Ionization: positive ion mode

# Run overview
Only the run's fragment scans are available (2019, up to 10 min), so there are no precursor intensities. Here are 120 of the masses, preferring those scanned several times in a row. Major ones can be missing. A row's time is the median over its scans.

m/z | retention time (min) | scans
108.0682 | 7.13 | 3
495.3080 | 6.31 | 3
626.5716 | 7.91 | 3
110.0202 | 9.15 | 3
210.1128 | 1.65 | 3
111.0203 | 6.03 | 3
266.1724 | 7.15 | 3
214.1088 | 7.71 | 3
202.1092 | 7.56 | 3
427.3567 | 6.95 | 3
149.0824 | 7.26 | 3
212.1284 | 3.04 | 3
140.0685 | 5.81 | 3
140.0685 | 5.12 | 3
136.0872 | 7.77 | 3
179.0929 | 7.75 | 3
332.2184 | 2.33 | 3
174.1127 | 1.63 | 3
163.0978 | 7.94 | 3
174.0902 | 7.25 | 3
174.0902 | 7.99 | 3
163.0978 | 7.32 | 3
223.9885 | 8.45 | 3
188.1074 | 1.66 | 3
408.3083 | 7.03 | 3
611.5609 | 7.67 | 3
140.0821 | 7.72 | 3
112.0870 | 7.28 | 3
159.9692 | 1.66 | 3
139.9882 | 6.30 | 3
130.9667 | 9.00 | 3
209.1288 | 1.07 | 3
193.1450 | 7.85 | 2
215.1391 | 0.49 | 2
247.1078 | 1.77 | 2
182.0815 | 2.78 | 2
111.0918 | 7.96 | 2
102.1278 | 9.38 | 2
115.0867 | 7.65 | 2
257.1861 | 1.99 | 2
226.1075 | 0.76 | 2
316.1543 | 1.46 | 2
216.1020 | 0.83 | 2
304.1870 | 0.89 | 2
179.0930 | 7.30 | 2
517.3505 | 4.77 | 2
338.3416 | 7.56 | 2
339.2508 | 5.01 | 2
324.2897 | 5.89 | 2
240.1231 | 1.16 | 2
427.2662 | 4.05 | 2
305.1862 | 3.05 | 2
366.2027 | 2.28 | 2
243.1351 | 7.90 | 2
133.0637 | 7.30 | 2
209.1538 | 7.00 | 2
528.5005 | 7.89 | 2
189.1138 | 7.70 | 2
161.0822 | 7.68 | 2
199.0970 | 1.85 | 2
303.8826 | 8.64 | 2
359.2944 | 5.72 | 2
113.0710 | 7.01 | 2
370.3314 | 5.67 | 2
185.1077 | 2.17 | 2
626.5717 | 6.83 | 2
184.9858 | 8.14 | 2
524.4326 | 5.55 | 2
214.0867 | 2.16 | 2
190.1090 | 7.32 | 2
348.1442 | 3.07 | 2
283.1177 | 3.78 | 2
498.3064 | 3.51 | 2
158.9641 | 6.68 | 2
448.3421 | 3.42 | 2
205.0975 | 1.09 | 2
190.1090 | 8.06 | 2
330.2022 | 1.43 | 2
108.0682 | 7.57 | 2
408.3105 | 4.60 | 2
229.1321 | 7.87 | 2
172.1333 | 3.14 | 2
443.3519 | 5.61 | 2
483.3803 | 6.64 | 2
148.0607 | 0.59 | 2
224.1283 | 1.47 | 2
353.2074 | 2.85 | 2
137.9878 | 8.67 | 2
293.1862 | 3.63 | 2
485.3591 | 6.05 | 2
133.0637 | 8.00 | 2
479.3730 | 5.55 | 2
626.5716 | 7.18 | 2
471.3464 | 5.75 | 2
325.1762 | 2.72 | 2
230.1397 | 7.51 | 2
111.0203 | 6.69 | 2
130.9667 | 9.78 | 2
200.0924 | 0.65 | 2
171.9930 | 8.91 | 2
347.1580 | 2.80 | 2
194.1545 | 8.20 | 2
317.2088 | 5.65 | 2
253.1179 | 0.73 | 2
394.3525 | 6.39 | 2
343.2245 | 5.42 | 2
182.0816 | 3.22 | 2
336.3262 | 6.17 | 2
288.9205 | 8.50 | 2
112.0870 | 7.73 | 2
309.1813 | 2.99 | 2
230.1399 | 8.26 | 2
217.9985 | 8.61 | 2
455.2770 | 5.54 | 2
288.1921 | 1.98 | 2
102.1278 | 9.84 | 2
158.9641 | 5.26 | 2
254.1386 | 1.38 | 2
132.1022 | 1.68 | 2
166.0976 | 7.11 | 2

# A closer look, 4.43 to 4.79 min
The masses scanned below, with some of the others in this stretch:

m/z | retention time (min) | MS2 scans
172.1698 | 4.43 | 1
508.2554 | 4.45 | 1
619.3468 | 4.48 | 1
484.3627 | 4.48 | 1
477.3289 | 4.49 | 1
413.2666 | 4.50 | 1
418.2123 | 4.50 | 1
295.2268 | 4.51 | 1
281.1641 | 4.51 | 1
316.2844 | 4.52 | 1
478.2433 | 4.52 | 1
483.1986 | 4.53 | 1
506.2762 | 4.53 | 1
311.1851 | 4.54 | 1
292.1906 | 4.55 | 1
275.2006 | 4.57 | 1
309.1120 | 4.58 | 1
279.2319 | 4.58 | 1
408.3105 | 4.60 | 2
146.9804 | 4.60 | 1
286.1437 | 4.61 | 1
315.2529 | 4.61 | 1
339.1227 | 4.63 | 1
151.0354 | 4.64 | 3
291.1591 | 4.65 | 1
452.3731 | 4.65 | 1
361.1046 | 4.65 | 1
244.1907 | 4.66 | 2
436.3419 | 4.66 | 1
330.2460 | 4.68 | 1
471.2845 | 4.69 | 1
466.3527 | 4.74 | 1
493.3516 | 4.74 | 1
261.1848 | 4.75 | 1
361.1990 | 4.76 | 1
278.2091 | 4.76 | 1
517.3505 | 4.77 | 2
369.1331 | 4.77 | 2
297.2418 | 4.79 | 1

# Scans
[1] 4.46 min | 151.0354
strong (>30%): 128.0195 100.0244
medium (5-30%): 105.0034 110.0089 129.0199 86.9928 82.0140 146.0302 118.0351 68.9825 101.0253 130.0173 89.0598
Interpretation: Probably not a sample metabolite as such: magnesium adduct ion, MgC5H7N2O2+. (p = 0.79)

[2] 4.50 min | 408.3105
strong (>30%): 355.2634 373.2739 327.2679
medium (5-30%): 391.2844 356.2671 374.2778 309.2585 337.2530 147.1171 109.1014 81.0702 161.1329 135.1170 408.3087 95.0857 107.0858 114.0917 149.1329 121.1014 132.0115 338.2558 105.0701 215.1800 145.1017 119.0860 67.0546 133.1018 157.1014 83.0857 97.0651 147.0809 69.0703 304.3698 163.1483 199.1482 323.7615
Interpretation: Ion formula C24H42NO4+; adduct and structure open. (p = 1.00). Class: Steroids and steroid derivatives.
Peak assignments: 67.0546 C5H7+; 69.0703 C5H9+; 81.0702 C6H9+; 83.0857 C6H11+; 95.0857 C7H11+; 97.0651 C6H9O+; 105.0701 C8H9+; 107.0858 C8H11+; 109.1014 C8H13+; 119.0860 C9H11+; 121.1014 C9H13+; 133.1018 C10H13+; 135.1170 C10H15+; 145.1017 C11H13+; 147.0809 C10H11O+; 147.1171 C11H15+; 149.1329 C11H17+; 157.1014 C12H13+; 161.1329 C12H17+; 163.1483 C12H19+; 199.1482 C15H19+; 215.1800 C16H23+; 309.2585 C23H33+; 327.2679 C23H35O+; 337.2530 C24H33O+; 355.2634 C24H35O2+; 373.2739 C24H37O3+; 391.2844 C24H39O4+; 408.3087 C24H42NO4+ precursor

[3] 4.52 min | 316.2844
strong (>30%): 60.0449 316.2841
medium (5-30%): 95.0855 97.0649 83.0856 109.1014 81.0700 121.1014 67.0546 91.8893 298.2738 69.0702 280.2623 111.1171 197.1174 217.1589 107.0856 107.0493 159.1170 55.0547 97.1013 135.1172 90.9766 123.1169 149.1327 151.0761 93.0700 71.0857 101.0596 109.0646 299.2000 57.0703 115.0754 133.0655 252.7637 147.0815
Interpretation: Ion C18H38NO3+, likely [M+H]+ of C18H37NO3; structure open. (p = 0.79).
Peak assignments: 55.0547 C4H7+; 57.0703 C4H9+; 60.0449 C2H6NO+; 67.0546 C5H7+; 69.0702 C5H9+; 71.0857 C5H11+; 81.0700 C6H9+; 83.0856 C6H11+; 93.0700 C7H9+; 95.0855 C7H11+; 97.0649 C6H9O+; 97.1013 C7H13+; 101.0596 C5H9O2+; 107.0493 C7H7O+; 107.0856 C8H11+; 109.0646 C7H9O+; 109.1014 C8H13+; 111.1171 C8H15+; 115.0754 C6H11O2+; 121.1014 C9H13+; 123.1169 C9H15+; 135.1172 C10H15+; 149.1327 C11H17+; 159.1170 C12H15+; 298.2738 C18H36NO2+; 316.2841 C18H38NO3+ precursor

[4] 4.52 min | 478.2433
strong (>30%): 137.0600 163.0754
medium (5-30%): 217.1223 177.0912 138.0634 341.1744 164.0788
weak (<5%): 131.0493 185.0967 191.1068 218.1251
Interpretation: Tentatively Diacetoxy-1,7-bis-(4-hydroxy-3-methoxy-phenyl)heptane, COc1cc(CCC(CC(CCc2ccc(O)c(OC)c2)OC(C)=O)OC(C)=O)ccc1O (C25H32O8, [M+NH4]+). (p = 0.60).
Ranked candidates for C25H32O8 [M+NH4]+: Diacetoxy-1,7-bis-(4-hydroxy-3-methoxy-phenyl)heptane, COc1cc(CCC(CC(CCc2ccc(O)c(OC)c2)OC(C)=O)OC(C)=O)ccc1O, p=60%; not listed, p=40%
Peak assignments: 131.0493 C9H7O+; 137.0600 C8H9O2+; 163.0754 C10H11O2+; 177.0912 C11H13O2+; 185.0967 C13H13O+; 191.1068 C12H15O2+; 217.1223 C14H17O2+; 341.1744 C21H25O4+

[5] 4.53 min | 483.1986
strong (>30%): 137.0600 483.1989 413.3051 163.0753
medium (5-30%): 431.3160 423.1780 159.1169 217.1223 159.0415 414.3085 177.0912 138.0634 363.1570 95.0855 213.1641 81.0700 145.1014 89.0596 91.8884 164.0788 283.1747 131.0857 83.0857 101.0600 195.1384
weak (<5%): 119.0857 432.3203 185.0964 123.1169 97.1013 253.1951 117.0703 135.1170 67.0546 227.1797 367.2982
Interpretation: Comes out with scan 4, and together they fit one molecule, C25H32O8, as [M+NH4]+ there and [M+Na]+ here. Tentatively Diacetoxy-1,7-bis-(4-hydroxy-3-methoxy-phenyl)heptane, COc1cc(CCC(CC(CCc2ccc(O)c(OC)c2)OC(C)=O)OC(C)=O)ccc1O (C25H32O8, [M+Na]+). (p = 0.54). Class: Diarylheptanoids. This ion alone may not settle the call.
Peak assignments: 81.0700 C6H9+; 83.0857 C6H11+; 89.0596 C4H9O2+; 95.0855 C7H11+; 97.1013 C7H13+; 101.0600 C5H9O2+; 119.0857 C9H11+; 123.1169 C9H15+; 131.0857 C10H11+; 137.0600 C8H9O2+; 145.1014 C11H13+; 159.0415 C8H8NaO2+; 159.1169 C12H15+; 163.0753 C10H11O2+; 177.0912 C11H13O2+; 185.0964 C13H13O+; 195.1384 C12H19O2+; 213.1641 C16H21+; 217.1223 C14H17O2+; 363.1570 C21H24NaO4+; 423.1780 C23H28NaO6+; 483.1989 C25H32NaO8+ precursor

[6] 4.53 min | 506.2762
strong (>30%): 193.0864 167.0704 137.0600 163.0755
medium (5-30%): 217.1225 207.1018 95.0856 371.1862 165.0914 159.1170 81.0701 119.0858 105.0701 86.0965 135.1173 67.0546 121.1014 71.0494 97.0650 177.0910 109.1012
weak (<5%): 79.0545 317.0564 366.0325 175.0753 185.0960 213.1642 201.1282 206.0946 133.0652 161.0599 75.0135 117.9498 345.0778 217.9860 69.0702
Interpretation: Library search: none. Candidate ion formulas, none certain: C27H40NO8+ 0.22. By mass alone: 165.0914 C10H13O2+, 159.1170 C12H15+, 137.0600 C8H9O2+, 135.1173 C10H15+, 121.1014 C9H13+, 119.0858 C9H11+, 109.1012 C8H13+, 105.0701 C8H9+, 97.0650 C6H9O+, 95.0856 C7H11+, 86.0965 C5H12N+, 81.0701 C6H9+, 71.0494 C4H7O+, 67.0546 C5H7+.

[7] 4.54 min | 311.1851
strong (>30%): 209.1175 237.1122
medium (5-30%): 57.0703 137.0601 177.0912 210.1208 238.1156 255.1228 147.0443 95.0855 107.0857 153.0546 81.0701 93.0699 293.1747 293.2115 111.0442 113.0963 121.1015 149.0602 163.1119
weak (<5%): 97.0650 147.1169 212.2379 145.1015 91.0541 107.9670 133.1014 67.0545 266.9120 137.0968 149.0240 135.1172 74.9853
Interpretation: Best ion formula, uncertain: C17H27O5+. (p = 0.88).
Peak assignments: 57.0703 C4H9+; 67.0545 C5H7+; 81.0701 C6H9+; 91.0541 C7H7+; 93.0699 C7H9+; 95.0855 C7H11+; 97.0650 C6H9O+; 107.0857 C8H11+; 111.0442 C6H7O2+; 113.0963 C7H13O+; 121.1015 C9H13+; 133.1014 C10H13+; 135.1172 C10H15+; 137.0601 C8H9O2+; 137.0968 C9H13O+; 145.1015 C11H13+; 147.0443 C9H7O2+; 147.1169 C11H15+; 149.0240 C8H5O3+; 149.0602 C9H9O2+; 153.0546 C8H9O3+; 163.1119 C11H15O+; 177.0912 C11H13O2+; 209.1175 C12H17O3+; 237.1122 C13H17O4+; 255.1228 C13H19O5+; 293.1747 C17H25O4+

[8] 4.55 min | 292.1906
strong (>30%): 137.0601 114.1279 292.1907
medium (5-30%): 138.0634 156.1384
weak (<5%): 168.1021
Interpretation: Ion formula C17H26NO3+; adduct and structure open. (p = 1.00). Class: Phenols.
Peak assignments: 114.1279 C7H16N+; 137.0601 C8H9O2+; 156.1384 C9H18NO+; 292.1907 C17H26NO3+ precursor

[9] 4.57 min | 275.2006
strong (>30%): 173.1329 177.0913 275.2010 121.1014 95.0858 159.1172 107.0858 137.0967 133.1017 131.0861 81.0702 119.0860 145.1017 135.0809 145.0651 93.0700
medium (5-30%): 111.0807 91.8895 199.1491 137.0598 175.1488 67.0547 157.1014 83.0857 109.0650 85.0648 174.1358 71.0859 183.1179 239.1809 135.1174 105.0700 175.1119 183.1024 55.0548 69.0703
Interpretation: Ion formula C18H27O2+; adduct and structure open. (p = 1.00).
Peak assignments: 55.0548 C4H7+; 67.0547 C5H7+; 69.0703 C5H9+; 71.0859 C5H11+; 81.0702 C6H9+; 83.0857 C6H11+; 85.0648 C5H9O+; 93.0700 C7H9+; 95.0858 C7H11+; 105.0700 C8H9+; 107.0858 C8H11+; 109.0650 C7H9O+; 111.0807 C7H11O+; 119.0860 C9H11+; 121.1014 C9H13+; 131.0861 C10H11+; 133.1017 C10H13+; 135.0809 C9H11O+; 135.1174 C10H15+; 137.0598 C8H9O2+; 137.0967 C9H13O+; 145.0651 C10H9O+; 145.1017 C11H13+; 157.1014 C12H13+; 159.1172 C12H15+; 173.1329 C13H17+; 175.1119 C12H15O+; 175.1488 C13H19+; 177.0913 C11H13O2+; 199.1491 C15H19+; 275.2010 C18H27O2+ precursor

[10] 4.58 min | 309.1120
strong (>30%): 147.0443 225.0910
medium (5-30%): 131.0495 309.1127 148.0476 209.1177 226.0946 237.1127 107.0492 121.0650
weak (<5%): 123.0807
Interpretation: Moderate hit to Bisdemethoxycurcumin, O=C(C=Cc1ccc(O)cc1)CC(=O)C=Cc1ccc(O)cc1; C19H16O4 as [M+H]+. The formula is firmer than the structure. Could also be 5-hydroxy-1,7-bis(4-hydroxyphenyl)hepta-1,4,6-trien-3-one (O=C(C=Cc1ccc(O)cc1)C=C(O)C=Cc1ccc(O)cc1). Compound class: Phenylpropanoids and polyketides / Diarylheptanoids.
Peak assignments: 107.0492 C7H7O+; 121.0650 C8H9O+; 131.0495 C9H7O+; 147.0443 C9H7O2+; 225.0910 C15H13O2+; 309.1127 C19H17O4+ precursor

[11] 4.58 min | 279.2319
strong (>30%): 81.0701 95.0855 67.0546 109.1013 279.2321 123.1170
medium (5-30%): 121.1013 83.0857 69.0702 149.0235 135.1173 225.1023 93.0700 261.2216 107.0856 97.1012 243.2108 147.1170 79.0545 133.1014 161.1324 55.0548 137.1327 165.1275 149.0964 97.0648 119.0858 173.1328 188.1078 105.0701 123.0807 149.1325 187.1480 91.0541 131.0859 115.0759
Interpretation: Ion formula C18H31O2+; adduct and structure open. (p = 1.00). Class: Fatty Acyls.
Peak assignments: 55.0548 C4H7+; 67.0546 C5H7+; 69.0702 C5H9+; 79.0545 C6H7+; 81.0701 C6H9+; 83.0857 C6H11+; 91.0541 C7H7+; 93.0700 C7H9+; 95.0855 C7H11+; 97.0648 C6H9O+; 97.1012 C7H13+; 105.0701 C8H9+; 107.0856 C8H11+; 109.1013 C8H13+; 115.0759 C6H11O2+; 119.0858 C9H11+; 121.1013 C9H13+; 123.0807 C8H11O+; 123.1170 C9H15+; 131.0859 C10H11+; 133.1014 C10H13+; 135.1173 C10H15+; 137.1327 C10H17+; 147.1170 C11H15+; 149.0964 C10H13O+; 149.1325 C11H17+; 161.1324 C12H17+; 165.1275 C11H17O+; 243.2108 C18H27+; 261.2216 C18H29O+; 279.2321 C18H31O2+ precursor

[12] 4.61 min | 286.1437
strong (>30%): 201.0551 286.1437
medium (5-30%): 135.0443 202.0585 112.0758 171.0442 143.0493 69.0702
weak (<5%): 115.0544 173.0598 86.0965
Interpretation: Neutral formula C17H19NO3 ([M+H]+); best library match Piperine, SMILES O=C(C=CC=Cc1ccc2c(c1)OCO2)N1CCCCC1. Isomers are not excluded. Compound class: Alkaloids and derivatives.
Peak assignments: 69.0702 C5H9+; 86.0965 C5H12N+ from *N1CCCCC1; 112.0758 C6H10NO+ from *C(=O)N1CCCCC1; 115.0544 C9H7+; 135.0443 C8H7O2+; 143.0493 C10H7O+; 171.0442 C11H7O2+; 173.0598 C11H9O2+ from *C=CC=Cc1ccc2c(c1)OCO2; 201.0551 C12H9O3+ from *C(=O)C=CC=Cc1ccc2c(c1)OCO2; 286.1437 C17H20NO3+ precursor

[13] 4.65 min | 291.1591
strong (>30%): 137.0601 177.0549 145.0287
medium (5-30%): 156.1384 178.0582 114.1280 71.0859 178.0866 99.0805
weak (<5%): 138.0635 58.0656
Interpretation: Ion C17H23O4+, likely [M+H]+ of C17H22O4; structure open. (p = 0.87).
Ranked candidates for C17H22O4 [M+H]+: [6]-Dehydrogingerdione, CCCCCC(=O)CC(=O)C=Cc1ccc(O)c(OC)c1, p=44%; COc1cc(C=CC(=O)CC(=O)CC(C)(C)C)ccc1O, p=5%; not listed, p=51%
Peak assignments: 71.0859 C5H11+; 99.0805 C6H11O+; 137.0601 C8H9O2+; 145.0287 C9H5O2+; 177.0549 C10H9O3+

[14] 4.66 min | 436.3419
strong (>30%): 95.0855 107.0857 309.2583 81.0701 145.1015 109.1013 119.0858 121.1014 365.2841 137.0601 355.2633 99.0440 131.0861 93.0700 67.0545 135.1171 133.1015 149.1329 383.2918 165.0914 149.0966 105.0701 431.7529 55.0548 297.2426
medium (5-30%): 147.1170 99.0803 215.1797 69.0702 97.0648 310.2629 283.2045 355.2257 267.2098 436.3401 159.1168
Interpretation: Ion formula C26H46NO4+; adduct and structure open. (p = 0.96).
Peak assignments: 55.0548 C4H7+; 67.0545 C5H7+; 69.0702 C5H9+; 81.0701 C6H9+; 93.0700 C7H9+; 95.0855 C7H11+; 97.0648 C6H9O+; 99.0440 C5H7O2+; 99.0803 C6H11O+; 105.0701 C8H9+; 107.0857 C8H11+; 109.1013 C8H13+; 119.0858 C9H11+; 121.1014 C9H13+; 131.0861 C10H11+; 133.1015 C10H13+; 135.1171 C10H15+; 137.0601 C8H9O2+; 145.1015 C11H13+; 147.1170 C11H15+; 149.0966 C10H13O+; 149.1329 C11H17+; 159.1168 C12H15+; 165.0914 C10H13O2+; 215.1797 C16H23+; 297.2426 C18H33O3+; 309.2583 C23H33+; 355.2633 C24H35O2+; 365.2841 C26H37O+; 436.3401 C26H46NO4+ precursor

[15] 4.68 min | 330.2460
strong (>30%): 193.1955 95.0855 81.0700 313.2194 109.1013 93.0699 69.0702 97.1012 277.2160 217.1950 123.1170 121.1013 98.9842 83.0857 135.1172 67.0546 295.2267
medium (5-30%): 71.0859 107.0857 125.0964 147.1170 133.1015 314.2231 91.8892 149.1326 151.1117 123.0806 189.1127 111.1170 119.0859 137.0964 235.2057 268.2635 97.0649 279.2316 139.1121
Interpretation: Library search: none. Candidate ion formulas, none certain: C18H36NO2S+ 0.45. Neutral losses: NH3 to 313.2194. By mass alone: 139.1121 C9H15O+, 125.0964 C8H13O+, 123.1170 C9H15+, 123.0806 C8H11O+, 121.1013 C9H13+, 119.0859 C9H11+, 111.1170 C8H15+, 109.1013 C8H13+, 107.0857 C8H11+, 97.1012 C7H13+, 97.0649 C6H9O+, 95.0855 C7H11+, 93.0699 C7H9+, 83.0857 C6H11+, 81.0700 C6H9+, 71.0859 C5H11+, 69.0702 C5H9+, 67.0546 C5H7+.

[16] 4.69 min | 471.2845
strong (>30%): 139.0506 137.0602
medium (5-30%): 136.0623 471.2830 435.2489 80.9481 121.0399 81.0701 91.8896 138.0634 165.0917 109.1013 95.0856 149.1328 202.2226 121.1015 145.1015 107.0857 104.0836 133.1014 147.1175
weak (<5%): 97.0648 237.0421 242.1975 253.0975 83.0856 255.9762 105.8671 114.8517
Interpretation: Best ion formula, uncertain: C23H45NaO6P+. This ion alone may not settle the call.

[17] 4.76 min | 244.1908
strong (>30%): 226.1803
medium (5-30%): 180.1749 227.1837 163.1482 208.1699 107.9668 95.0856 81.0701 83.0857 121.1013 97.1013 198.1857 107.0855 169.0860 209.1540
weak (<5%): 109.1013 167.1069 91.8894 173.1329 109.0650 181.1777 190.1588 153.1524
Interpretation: Ion C13H26NO3+, likely [M+H]+ of C13H25NO3; structure open. (p = 0.94). Class: Fatty Acyls.
Ranked candidates for C13H25NO3 [M+H]+: 13-amino-13-oxotridecanoic acid, NC(=O)CCCCCCCCCCCC(=O)O (in silico), p=21%; not listed, p=79%
Peak assignments: 81.0701 C6H9+; 83.0857 C6H11+; 95.0856 C7H11+; 97.1013 C7H13+; 107.0855 C8H11+; 109.1013 C8H13+; 121.1013 C9H13+; 163.1482 C12H19+; 167.1069 C10H15O2+; 180.1749 C12H22N+; 198.1857 C12H24NO+; 208.1699 C13H22NO+; 209.1540 C13H21O2+; 226.1803 C13H24NO2+

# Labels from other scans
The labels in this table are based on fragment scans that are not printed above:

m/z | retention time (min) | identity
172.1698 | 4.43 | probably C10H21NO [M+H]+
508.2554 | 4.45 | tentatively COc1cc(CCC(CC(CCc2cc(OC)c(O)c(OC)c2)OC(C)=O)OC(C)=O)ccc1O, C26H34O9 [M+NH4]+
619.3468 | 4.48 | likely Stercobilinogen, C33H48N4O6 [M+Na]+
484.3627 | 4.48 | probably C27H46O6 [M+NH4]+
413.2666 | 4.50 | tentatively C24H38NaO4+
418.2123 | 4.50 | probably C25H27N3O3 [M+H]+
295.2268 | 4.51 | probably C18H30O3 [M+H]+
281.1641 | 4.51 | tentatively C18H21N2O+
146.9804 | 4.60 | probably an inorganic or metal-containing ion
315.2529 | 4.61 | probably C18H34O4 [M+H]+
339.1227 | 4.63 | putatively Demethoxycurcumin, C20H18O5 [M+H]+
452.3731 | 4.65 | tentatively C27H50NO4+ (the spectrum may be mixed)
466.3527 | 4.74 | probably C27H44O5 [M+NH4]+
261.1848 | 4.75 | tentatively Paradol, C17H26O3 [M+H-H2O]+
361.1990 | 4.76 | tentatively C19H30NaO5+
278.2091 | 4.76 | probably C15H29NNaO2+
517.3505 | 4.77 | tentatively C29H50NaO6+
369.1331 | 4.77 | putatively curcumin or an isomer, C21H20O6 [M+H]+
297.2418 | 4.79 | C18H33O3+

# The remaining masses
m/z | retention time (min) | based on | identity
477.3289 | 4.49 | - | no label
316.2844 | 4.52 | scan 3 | probably C18H37NO3 [M+H]+
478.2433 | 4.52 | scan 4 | tentatively Diacetoxy-1,7-bis-(4-hydroxy-3-methoxy-phenyl)heptane, C25H32O8 [M+NH4]+
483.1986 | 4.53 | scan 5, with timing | probably [M+Na]+ of the molecule that gives 478.2433 (C25H32O8)
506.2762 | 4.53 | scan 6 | no label
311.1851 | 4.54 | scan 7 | tentatively C17H27O5+
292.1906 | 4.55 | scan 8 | C17H26NO3+
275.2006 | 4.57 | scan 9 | C18H27O2+
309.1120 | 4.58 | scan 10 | tentatively Bisdemethoxycurcumin or an isomer, C19H16O4 [M+H]+
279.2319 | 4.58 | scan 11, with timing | probably [M+H-2H2O]+ of the molecule that gives 315.2529 (C18H34O4)
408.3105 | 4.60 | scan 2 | C24H42NO4+
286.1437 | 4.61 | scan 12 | putatively Piperine, C17H19NO3 [M+H]+
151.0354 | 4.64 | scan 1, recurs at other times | probably a magnesium adduct ion (perhaps background, or a peak's tail)
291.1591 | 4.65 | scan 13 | probably C17H22O4 [M+H]+
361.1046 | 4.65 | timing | probably [M+Na]+ of the molecule that gives 339.1227 (putatively Demethoxycurcumin)
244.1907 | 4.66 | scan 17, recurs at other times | probably C13H25NO3 [M+H]+ (perhaps background, or a peak's tail)
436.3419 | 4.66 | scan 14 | C26H46NO4+
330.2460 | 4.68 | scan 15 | no label
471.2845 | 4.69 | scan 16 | tentatively C23H45NaO6P+
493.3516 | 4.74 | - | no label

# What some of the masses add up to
- At 4.52 min, 2 masses probably come from one molecule, tentatively Diacetoxy-1,7-bis-(4-hydroxy-3-methoxy-phenyl)heptane (C25H32O8): 478.2433 [M+NH4]+ and 483.1986 [M+Na]+.
- At 4.61 min, 2 masses probably come from one molecule, C18H34O4: 315.2529 [M+H]+ and 279.2319 [M+H-2H2O]+.
- At 4.63 min, 2 masses probably come from one molecule, putatively Demethoxycurcumin (C20H18O5): 339.1227 [M+H]+ and 361.1046 [M+Na]+.